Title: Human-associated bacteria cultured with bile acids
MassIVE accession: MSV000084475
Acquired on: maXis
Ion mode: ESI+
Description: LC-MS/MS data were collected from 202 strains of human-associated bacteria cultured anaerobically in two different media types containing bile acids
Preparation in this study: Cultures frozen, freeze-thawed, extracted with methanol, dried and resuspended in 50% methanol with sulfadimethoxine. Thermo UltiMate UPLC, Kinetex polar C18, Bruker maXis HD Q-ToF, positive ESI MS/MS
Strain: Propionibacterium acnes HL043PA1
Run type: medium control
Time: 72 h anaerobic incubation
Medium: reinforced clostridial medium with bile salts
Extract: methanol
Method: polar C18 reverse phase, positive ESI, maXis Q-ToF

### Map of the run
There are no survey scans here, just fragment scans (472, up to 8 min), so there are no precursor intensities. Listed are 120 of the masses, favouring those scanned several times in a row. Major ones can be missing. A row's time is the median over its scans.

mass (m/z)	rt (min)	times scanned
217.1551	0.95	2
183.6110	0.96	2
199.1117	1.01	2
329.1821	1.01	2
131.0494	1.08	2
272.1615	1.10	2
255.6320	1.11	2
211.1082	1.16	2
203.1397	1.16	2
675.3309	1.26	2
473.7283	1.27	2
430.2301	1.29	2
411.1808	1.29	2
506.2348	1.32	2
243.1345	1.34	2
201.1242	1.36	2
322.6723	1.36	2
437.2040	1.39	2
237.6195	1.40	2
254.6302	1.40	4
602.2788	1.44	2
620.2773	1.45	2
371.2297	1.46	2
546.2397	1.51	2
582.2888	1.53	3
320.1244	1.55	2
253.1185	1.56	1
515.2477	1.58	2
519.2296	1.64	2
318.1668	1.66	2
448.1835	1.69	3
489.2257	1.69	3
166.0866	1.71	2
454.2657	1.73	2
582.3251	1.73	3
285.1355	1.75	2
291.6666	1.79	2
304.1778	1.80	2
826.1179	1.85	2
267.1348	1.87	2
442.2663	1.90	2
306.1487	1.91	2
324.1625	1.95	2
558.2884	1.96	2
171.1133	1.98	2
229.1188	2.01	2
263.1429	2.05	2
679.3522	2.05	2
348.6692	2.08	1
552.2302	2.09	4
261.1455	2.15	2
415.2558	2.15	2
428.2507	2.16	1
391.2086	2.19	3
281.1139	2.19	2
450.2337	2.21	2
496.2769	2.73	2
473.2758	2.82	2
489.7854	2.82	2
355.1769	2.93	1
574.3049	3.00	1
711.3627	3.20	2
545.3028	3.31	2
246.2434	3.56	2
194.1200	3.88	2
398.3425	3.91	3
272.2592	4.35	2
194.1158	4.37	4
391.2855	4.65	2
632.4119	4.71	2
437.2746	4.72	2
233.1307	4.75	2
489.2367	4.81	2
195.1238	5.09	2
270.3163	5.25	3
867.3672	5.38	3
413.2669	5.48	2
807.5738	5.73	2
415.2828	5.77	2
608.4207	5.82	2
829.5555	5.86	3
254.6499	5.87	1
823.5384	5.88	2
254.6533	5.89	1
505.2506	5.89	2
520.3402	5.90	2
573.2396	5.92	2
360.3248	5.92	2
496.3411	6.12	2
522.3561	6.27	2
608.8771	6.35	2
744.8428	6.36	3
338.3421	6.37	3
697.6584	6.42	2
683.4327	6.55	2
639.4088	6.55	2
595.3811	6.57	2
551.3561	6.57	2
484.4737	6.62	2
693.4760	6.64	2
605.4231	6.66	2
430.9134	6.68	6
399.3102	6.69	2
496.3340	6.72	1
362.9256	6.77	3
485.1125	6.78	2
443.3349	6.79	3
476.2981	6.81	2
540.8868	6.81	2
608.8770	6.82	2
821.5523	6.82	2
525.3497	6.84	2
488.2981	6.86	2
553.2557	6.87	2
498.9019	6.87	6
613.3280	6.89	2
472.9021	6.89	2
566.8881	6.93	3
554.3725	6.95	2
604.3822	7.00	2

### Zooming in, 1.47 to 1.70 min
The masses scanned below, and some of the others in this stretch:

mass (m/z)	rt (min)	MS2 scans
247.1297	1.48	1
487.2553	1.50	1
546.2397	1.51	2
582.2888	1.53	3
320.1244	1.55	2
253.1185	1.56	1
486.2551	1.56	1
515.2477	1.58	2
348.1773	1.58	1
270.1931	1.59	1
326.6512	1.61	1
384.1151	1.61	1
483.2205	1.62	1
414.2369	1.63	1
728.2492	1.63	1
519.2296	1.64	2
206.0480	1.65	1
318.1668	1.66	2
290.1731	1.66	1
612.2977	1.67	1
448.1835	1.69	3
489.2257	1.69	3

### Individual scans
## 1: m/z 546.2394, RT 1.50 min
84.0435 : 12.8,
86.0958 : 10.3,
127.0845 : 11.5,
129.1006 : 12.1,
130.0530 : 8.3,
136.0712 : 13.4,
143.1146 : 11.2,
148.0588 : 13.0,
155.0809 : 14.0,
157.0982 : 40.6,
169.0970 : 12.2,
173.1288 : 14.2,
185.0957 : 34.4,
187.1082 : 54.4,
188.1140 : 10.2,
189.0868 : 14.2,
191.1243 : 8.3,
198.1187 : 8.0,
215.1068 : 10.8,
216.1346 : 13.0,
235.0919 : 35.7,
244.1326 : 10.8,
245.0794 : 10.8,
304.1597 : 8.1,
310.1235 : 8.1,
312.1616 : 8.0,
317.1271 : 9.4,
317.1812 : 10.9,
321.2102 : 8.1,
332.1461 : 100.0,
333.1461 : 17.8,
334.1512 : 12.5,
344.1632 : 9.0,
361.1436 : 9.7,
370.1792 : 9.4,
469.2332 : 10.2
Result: Tentative composition C22H36N5O11+. A better scan would help confirm this.
Assigned peaks:
- 84.0435 C4H6NO+
- 86.0958 C5H12N+
- 136.0712 C3H10N3O3+
- 155.0809 C7H11N2O2+
- 169.0970 C8H13N2O2+
- 173.1288 C8H17N2O2+
- 185.0957 C13H13O+
- 187.1082 C8H15N2O3+
- 189.0868 C7H13N2O4+
- 215.1068 C14H15O2+
- 216.1346 C9H18N3O3+
- 235.0919 C8H15N2O6+
- 244.1326 C15H18NO2+
- 304.1597 C11H22N5O5+
- 310.1235 C10H20N3O8+
- 317.1812 C13H25N4O5+
- 332.1461 C13H22N3O7+
- 333.1461 C17H21N2O5+

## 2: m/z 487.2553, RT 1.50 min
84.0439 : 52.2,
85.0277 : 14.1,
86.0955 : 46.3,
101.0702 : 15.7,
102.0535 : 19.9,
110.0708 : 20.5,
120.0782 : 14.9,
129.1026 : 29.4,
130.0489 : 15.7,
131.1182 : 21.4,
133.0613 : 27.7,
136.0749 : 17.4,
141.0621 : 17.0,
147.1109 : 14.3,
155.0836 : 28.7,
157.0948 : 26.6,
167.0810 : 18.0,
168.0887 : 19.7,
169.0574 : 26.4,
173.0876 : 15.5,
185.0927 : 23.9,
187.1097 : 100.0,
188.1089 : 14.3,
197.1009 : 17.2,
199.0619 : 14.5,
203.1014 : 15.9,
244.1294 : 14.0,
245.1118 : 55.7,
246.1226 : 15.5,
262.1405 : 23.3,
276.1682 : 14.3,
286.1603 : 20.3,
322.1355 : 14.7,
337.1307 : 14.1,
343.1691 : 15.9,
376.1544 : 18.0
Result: Tentative composition C25H35N4O6+. This spectrum alone may not be enough to confirm it.
Assigned peaks:
- 84.0439 C4H6NO+
- 85.0277 C4H5O2+
- 86.0955 C5H12N+
- 101.0702 C4H9N2O+
- 110.0708 C5H8N3+
- 129.1026 C6H13N2O+
- 131.1182 C6H15N2O+
- 133.0613 C4H9N2O3+
- 136.0749 C8H10NO+
- 167.0810 C8H11N2O2+
- 168.0887 C8H12N2O2+•
- 185.0927 C8H13N2O3+
- 187.1097 C11H13N3+•
- 199.0619 C10H7N4O+
- 203.1014 C8H15N2O4+
- 244.1294 C10H18N3O4+
- 245.1118 C10H17N2O5+
- 246.1226 C13H16N3O2+
- 262.1405 C10H20N3O5+
- 337.1307 C20H19NO4+•
- 376.1544 C23H22NO4+

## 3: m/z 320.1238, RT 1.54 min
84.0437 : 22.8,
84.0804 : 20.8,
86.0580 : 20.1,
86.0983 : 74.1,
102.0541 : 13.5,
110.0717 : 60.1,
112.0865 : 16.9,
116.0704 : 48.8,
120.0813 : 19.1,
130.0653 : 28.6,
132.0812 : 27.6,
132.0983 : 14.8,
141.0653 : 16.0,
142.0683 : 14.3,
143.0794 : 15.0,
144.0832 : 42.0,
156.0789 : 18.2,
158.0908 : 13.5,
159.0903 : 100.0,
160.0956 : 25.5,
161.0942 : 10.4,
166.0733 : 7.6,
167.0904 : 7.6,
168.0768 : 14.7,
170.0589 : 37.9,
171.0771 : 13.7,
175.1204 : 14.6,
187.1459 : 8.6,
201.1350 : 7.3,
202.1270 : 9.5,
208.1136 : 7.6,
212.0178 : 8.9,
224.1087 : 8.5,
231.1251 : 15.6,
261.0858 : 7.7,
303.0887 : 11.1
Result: Likely formula C15H17N3O5 ([M+H]+, ion C15H18N3O5+).

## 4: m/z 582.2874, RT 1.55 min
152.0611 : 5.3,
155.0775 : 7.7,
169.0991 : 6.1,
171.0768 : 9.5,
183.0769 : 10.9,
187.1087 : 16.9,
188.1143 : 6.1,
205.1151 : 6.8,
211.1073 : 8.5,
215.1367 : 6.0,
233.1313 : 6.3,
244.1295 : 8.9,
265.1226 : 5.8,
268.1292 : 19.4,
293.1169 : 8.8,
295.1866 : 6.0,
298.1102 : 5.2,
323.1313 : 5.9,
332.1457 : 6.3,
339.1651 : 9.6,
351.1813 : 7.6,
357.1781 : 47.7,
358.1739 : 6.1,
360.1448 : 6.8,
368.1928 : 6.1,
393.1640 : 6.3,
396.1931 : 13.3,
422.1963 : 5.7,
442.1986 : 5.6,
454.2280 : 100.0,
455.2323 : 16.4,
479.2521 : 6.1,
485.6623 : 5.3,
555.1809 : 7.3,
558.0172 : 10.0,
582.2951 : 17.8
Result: Tentative composition C25H40N7O9+. A better scan would help confirm this.
Possible structures for C25H39N7O9 [M+H]+ (probability):
- CC(N)C(=O)NCC(=O)N1CCCC1C(=O)N1CC(O)CC1C(=O)NCC(=O)N1CCCC1C(=O)NC(C)C(=O)O (in silico), p=0.10
- not listed, p=0.90
Assigned peaks:
- 171.0768 C7H11N2O3+
- 183.0769 C8H11N2O3+
- 187.1087 C8H15N2O3+
- 211.1073 C10H15N2O3+
- 233.1313 C18H17+
- 265.1226 C18H17O2+
- 293.1169 C19H17O3+
- 323.1313 C9H19N6O7+
- 351.1813 C19H27O6+
- 360.1448 C19H22NO6+
- 442.1986 C23H28N3O6+
- 479.2521 C23H35N4O7+

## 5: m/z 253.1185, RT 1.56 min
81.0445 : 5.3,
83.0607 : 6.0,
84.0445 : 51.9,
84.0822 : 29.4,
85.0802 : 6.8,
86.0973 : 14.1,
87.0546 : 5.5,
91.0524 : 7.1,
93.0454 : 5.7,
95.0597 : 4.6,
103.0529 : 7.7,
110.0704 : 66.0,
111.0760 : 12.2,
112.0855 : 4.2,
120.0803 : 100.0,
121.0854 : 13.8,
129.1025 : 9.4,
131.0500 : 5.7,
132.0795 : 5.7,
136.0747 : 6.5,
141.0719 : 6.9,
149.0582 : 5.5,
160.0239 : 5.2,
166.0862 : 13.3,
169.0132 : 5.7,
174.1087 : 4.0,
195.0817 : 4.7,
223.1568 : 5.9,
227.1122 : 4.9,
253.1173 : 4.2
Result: Tentatively Ser-phe, NC(CO)C(=O)NC(Cc1ccccc1)C(=O)O or a related isomer (C12H16N2O4, [M+H]+). Class: Carboxylic acids and derivatives.
Possible structures for C12H16N2O4 [M+H]+ (probability):
- Ser-phe, NC(CO)C(=O)NC(Cc1ccccc1)C(=O)O, p=0.27
- H-Phe-Ser-OH, NC(Cc1ccccc1)C(=O)NC(CO)C(=O)O, p=0.05
- not listed, p=0.68
Assigned peaks:
- 81.0445 C4H5N2+
- 83.0607 C4H7N2+
- 84.0445 C4H6NO+
- 86.0973 C5H12N+
- 87.0546 C3H7N2O+
- 93.0454 C5H5N2+
- 95.0597 C5H7N2+
- 120.0803 C8H10N+
- 129.1025 C6H13N2O+
- 131.0500 C9H7O+
- 166.0862 C9H12NO2+
- 253.1173 precursor

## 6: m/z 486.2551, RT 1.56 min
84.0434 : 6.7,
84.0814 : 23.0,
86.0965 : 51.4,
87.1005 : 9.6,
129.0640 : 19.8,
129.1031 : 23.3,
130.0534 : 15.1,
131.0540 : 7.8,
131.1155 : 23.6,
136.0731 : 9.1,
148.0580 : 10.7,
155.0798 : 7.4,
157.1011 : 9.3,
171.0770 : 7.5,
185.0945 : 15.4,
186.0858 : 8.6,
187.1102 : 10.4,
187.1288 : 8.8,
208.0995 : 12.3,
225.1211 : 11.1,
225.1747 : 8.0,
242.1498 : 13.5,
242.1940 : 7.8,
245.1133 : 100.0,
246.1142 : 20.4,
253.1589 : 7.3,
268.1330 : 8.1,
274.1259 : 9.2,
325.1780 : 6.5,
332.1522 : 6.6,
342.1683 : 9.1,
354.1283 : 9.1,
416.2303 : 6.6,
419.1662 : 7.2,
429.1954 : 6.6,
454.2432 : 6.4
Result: Tentative composition C21H36N5O8+. A better scan would help confirm this.
Assigned peaks:
- 84.0814 C5H10N+
- 86.0965 C5H12N+
- 129.1031 C6H13N2O+
- 130.0534 C8H6N2+•
- 157.1011 C12H13+
- 171.0770 C7H11N2O3+
- 185.0945 C11H11N3+•
- 187.1102 C11H13N3+•
- 208.0995 C14H12N2+•
- 242.1498 C11H20N3O3+
- 245.1133 C10H17N2O5+
- 253.1589 C18H21O+
- 274.1259 C7H20N3O8+
- 354.1283 C15H20N3O7+
- 429.1954 C18H29N4O8+

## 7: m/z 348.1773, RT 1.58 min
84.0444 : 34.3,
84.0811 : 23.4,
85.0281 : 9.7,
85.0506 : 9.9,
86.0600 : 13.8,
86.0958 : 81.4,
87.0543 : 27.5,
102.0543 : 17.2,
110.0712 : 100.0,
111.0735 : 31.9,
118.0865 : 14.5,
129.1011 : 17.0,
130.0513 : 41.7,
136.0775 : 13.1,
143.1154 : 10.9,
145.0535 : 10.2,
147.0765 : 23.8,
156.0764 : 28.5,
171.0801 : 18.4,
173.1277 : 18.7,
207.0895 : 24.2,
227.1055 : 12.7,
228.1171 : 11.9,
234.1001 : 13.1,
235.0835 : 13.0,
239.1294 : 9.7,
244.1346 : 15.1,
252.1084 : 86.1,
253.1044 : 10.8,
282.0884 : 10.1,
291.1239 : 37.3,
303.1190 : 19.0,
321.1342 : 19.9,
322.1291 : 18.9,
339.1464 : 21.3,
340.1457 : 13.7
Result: Precursor loses C2H7N to 303.1190. By mass alone: 156.0764 C6H10N3O2+, 147.0765 C5H11N2O3+, 118.0865 C5H12NO2+, 102.0543 C4H8NO2+, 87.0543 C3H7N2O+, 86.0958 C5H12N+, 86.0600 C4H8NO+, 85.0281 C4H5O2+, 84.0811 C5H10N+, 84.0444 C4H6NO+. Often a marker: 86.0958 (leucine or isoleucine immonium), 84.0811 (lysine or pipecolate immonium), 84.0444 (glutamate or glutamine fragment); isomers are possible. Candidate ion formulas, none certain: C14H26N3O7+ 0.08. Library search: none.

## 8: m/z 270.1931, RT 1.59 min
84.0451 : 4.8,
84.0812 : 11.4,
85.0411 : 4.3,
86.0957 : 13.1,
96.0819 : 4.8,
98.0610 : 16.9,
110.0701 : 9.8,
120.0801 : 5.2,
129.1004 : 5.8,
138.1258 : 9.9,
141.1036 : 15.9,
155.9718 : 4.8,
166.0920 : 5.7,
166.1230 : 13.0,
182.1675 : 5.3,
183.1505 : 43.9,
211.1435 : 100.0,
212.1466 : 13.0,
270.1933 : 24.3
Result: Tentative composition C12H24N5O2+. A better scan would help confirm this.
Possible structures for C12H23N5O2 [M+H]+ (probability):
- cyclo(L-Leu-Arg), CC(C)CC1NC(=O)C(CCCNC(=N)N)NC1=O, p=0.25
- CCC(C)C1NC(=O)C(CCCNC(=N)N)NC1=O (in silico), p=0.03
- not listed, p=0.72
Assigned peaks:
- 84.0451 C4H6NO+
- 84.0812 C5H10N+
- 86.0957 C5H12N+
- 98.0610 C5H8NO+
- 120.0801 C8H10N+
- 166.1230 C10H16NO+
- 211.1435 C11H19N2O2+
- 270.1933 precursor

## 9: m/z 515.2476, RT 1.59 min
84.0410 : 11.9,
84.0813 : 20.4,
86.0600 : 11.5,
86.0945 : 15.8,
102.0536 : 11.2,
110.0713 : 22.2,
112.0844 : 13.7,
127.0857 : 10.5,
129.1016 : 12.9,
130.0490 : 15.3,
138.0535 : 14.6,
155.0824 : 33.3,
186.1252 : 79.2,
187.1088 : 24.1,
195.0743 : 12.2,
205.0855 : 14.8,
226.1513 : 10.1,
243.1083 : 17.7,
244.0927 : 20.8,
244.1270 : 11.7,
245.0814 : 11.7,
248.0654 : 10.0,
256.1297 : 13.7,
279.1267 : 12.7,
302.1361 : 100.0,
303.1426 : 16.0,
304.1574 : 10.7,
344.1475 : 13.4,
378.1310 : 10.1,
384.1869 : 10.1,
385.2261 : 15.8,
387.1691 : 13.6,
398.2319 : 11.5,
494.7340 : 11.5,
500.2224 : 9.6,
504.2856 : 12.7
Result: Tentative composition C21H35N6O9+. A better scan would help confirm this.
Assigned peaks:
- 84.0813 C5H10N+
- 86.0600 C4H8NO+
- 110.0713 C5H8N3+
- 127.0857 C6H11N2O+
- 129.1016 C6H13N2O+
- 130.0490 C5H8NO3+
- 138.0535 C5H6N4O+•
- 155.0824 C7H11N2O2+
- 187.1088 C8H15N2O3+
- 205.0855 C12H13O3+
- 226.1513 C6H20N5O4+
- 244.0927 C9H14N3O5+
- 244.1270 C8H16N6O3+•
- 256.1297 C11H18N3O4+
- 279.1267 C18H17NO2+•
- 384.1869 C16H26N5O6+

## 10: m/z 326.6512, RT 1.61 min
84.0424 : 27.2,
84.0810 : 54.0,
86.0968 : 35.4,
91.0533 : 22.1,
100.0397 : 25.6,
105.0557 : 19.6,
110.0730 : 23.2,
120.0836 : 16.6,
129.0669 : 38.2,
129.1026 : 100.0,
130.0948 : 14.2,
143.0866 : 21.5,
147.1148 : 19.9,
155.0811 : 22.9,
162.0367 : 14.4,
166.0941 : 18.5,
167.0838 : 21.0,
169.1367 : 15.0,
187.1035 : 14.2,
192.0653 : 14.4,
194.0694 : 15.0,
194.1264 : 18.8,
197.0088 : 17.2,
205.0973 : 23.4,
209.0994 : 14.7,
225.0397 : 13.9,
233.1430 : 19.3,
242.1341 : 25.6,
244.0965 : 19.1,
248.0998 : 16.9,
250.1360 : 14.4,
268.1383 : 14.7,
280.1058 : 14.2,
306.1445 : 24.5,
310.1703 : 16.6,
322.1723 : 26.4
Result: By mass alone: 100.0397 C4H6NO2+, 91.0533 C7H7+, 86.0968 C5H12N+, 84.0810 C5H10N+. Often a marker: 91.0533 (benzyl or tropylium), 86.0968 (leucine or isoleucine immonium), 84.0810 (lysine or pipecolate immonium); isomers are possible. No confident formula. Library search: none.

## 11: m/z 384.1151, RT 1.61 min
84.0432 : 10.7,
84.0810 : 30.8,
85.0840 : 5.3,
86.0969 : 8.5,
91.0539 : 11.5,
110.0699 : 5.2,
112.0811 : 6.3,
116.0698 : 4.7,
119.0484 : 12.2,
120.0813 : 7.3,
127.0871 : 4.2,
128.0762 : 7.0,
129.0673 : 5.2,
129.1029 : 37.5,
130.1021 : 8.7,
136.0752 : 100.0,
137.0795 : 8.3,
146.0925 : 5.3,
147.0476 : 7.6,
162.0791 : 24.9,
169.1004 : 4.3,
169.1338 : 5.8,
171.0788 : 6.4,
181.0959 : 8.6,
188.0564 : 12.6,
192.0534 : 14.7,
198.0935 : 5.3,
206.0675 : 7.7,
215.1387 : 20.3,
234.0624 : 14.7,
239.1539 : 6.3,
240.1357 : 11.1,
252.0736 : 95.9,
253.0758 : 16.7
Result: Likely S-N6-succinyladenosine, O=C(O)CC(Nc1ncnc2c1ncn2C1OC(CO)C(O)C1O)C(=O)O (C14H17N5O8, [M+H]+). Class: Purine nucleosides.
Possible structures for C14H17N5O8 [M+H]+ (probability):
- S-N6-succinyladenosine, O=C(O)CC(Nc1ncnc2c1ncn2C1OC(CO)C(O)C1O)C(=O)O, p=0.78
- not listed, p=0.22
Assigned peaks:
- 84.0810 C5H10N+
- 86.0969 C5H12N+
- 91.0539 C7H7+
- 116.0698 C5H10NO2+
- 119.0484 C8H7O+
- 120.0813 C8H10N+
- 127.0871 C6H11N2O+
- 129.1029 C6H13N2O+
- 136.0752 C8H10NO+
- 146.0925 C5H12N3O2+
- 162.0791 C9H10N2O+•
- 192.0534 C9H8N2O3+•
- 206.0675 C8H8N5O2+
- 234.0624 C9H8N5O3+
- 240.1357 C11H18N3O3+
- 252.0736 C9H10N5O4+

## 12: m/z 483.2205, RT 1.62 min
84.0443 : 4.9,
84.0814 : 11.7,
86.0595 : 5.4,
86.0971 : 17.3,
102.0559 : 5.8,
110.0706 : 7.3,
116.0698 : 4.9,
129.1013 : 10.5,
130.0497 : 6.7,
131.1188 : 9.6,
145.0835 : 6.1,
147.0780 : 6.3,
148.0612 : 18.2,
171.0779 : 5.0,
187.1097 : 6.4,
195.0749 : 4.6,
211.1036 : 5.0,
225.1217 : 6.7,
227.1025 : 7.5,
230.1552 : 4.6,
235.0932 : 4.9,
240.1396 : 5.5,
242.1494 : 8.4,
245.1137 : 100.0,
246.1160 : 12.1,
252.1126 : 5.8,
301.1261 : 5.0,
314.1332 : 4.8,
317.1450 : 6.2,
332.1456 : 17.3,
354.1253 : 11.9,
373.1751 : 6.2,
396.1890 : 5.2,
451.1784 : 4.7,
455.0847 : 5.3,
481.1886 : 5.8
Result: By mass alone: 131.1188 C6H15N2O+, 130.0497 C5H8NO3+, 110.0706 C5H8N3+, 102.0559 C4H8NO2+, 86.0971 C5H12N+, 86.0595 C4H8NO+, 84.0814 C5H10N+. Often a marker: 86.0971 (leucine or isoleucine immonium); isomers are possible. No confident formula. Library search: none.

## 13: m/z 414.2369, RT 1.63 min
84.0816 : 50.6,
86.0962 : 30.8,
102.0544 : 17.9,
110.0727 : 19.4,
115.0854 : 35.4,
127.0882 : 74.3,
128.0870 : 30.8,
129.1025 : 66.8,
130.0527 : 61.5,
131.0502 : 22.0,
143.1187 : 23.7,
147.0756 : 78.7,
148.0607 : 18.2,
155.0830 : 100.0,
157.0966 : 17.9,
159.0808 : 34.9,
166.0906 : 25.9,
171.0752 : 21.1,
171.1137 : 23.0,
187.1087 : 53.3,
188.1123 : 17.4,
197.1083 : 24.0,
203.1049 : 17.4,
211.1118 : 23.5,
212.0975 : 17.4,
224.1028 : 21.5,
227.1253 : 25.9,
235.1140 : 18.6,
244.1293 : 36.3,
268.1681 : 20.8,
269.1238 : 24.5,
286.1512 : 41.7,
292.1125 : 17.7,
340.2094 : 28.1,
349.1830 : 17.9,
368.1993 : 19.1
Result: Tentative composition C18H32N5O6+. A better scan would help confirm this.
Assigned peaks:
- 84.0816 C5H10N+
- 86.0962 C5H12N+
- 102.0544 C4H8NO2+
- 129.1025 C6H13N2O+
- 130.0527 C8H6N2+•
- 143.1187 C7H15N2O+
- 147.0756 C5H11N2O3+
- 148.0607 C5H10NO4+
- 157.0966 C7H13N2O2+
- 159.0808 C11H11O+
- 171.0752 C5H9N5O2+•
- 171.1137 C8H15N2O2+
- 187.1087 C8H15N2O3+
- 197.1083 C13H13N2+
- 203.1049 C11H13N3O+•
- 211.1118 C15H15O+
- 224.1028 C10H14N3O3+
- 227.1253 C10H17N3O3+•
- 244.1293 C10H18N3O4+
- 269.1238 C11H17N4O4+
- 286.1512 C11H20N5O4+
- 340.2094 C16H28N4O4+•

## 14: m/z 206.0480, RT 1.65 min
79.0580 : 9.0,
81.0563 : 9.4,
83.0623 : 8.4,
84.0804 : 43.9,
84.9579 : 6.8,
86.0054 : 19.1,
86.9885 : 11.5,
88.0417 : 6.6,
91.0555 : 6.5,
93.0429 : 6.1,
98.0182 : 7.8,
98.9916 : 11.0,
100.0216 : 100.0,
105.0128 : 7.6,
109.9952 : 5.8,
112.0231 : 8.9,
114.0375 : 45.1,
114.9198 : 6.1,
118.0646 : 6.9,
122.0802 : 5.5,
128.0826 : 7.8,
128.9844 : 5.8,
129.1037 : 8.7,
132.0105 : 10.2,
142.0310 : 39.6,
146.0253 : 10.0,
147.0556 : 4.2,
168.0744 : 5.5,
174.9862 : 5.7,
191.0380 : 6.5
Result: Likely formula C7H11NO4S ([M+H]+, ion C7H12NO4S+). Class: Carboxylic acids and derivatives.
Assigned peaks:
- 84.0804 C5H10N+
- 86.0054 C3H4NS+
- 100.0216 C4H6NS+
- 114.0375 C5H8NS+
- 132.0105 C4H6NO2S+

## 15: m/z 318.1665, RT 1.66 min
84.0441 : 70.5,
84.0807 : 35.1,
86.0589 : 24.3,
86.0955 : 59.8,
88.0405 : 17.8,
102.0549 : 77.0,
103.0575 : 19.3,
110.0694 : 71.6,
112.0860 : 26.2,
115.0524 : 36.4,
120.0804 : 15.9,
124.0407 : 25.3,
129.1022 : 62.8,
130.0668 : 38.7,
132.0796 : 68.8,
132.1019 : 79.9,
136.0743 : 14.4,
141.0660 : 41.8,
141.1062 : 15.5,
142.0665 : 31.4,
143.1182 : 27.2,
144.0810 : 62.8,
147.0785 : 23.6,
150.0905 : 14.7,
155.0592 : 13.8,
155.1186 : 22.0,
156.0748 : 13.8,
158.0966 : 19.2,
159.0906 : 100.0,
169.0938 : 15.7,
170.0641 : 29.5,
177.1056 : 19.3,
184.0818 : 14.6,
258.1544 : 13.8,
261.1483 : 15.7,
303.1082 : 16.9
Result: Composition C13H24N3O6+; not identified further. A better scan would help confirm this.

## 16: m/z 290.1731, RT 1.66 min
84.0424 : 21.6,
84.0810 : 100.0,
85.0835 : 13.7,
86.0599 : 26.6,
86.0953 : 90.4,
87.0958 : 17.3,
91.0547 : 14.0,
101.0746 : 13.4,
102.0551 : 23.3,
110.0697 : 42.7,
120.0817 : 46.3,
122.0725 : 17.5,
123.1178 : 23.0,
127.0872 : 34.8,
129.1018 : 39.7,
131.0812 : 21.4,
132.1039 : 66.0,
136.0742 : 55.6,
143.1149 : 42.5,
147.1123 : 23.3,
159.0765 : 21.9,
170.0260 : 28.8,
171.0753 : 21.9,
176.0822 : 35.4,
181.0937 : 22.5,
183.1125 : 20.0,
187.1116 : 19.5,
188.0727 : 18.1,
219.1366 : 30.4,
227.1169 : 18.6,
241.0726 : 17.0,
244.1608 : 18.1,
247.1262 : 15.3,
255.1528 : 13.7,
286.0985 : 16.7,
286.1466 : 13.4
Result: [M+Na]+ of C15H25NO3; best candidate, uncertain: Butaxamine, COc1ccc(OC)c(C(O)C(C)NC(C)(C)C)c1.

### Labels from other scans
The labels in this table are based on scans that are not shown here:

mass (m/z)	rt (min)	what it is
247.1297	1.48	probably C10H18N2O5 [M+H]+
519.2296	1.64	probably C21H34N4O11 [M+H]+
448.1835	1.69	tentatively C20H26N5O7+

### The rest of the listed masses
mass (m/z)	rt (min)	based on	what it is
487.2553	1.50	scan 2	tentatively C25H35N4O6+
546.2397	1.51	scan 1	tentatively C22H36N5O11+
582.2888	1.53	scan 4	tentatively C25H40N7O9+
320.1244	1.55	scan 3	probably C15H17N3O5 [M+H]+
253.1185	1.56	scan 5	tentatively Ser-phe or an isomer, C12H16N2O4 [M+H]+
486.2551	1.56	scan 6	tentatively C21H36N5O8+
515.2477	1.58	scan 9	tentatively C21H35N6O9+
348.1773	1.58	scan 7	not assigned
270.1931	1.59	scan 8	tentatively C12H24N5O2+
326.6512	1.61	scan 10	not assigned
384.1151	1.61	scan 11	likely S-N6-succinyladenosine, C14H17N5O8 [M+H]+
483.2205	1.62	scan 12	not assigned
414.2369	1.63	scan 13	tentatively C18H32N5O6+
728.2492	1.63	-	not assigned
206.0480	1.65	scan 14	probably C7H11NO4S [M+H]+
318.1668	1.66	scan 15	probably C13H24N3O6+
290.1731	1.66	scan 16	tentatively Butaxamine, C15H25NO3 [M+Na]+
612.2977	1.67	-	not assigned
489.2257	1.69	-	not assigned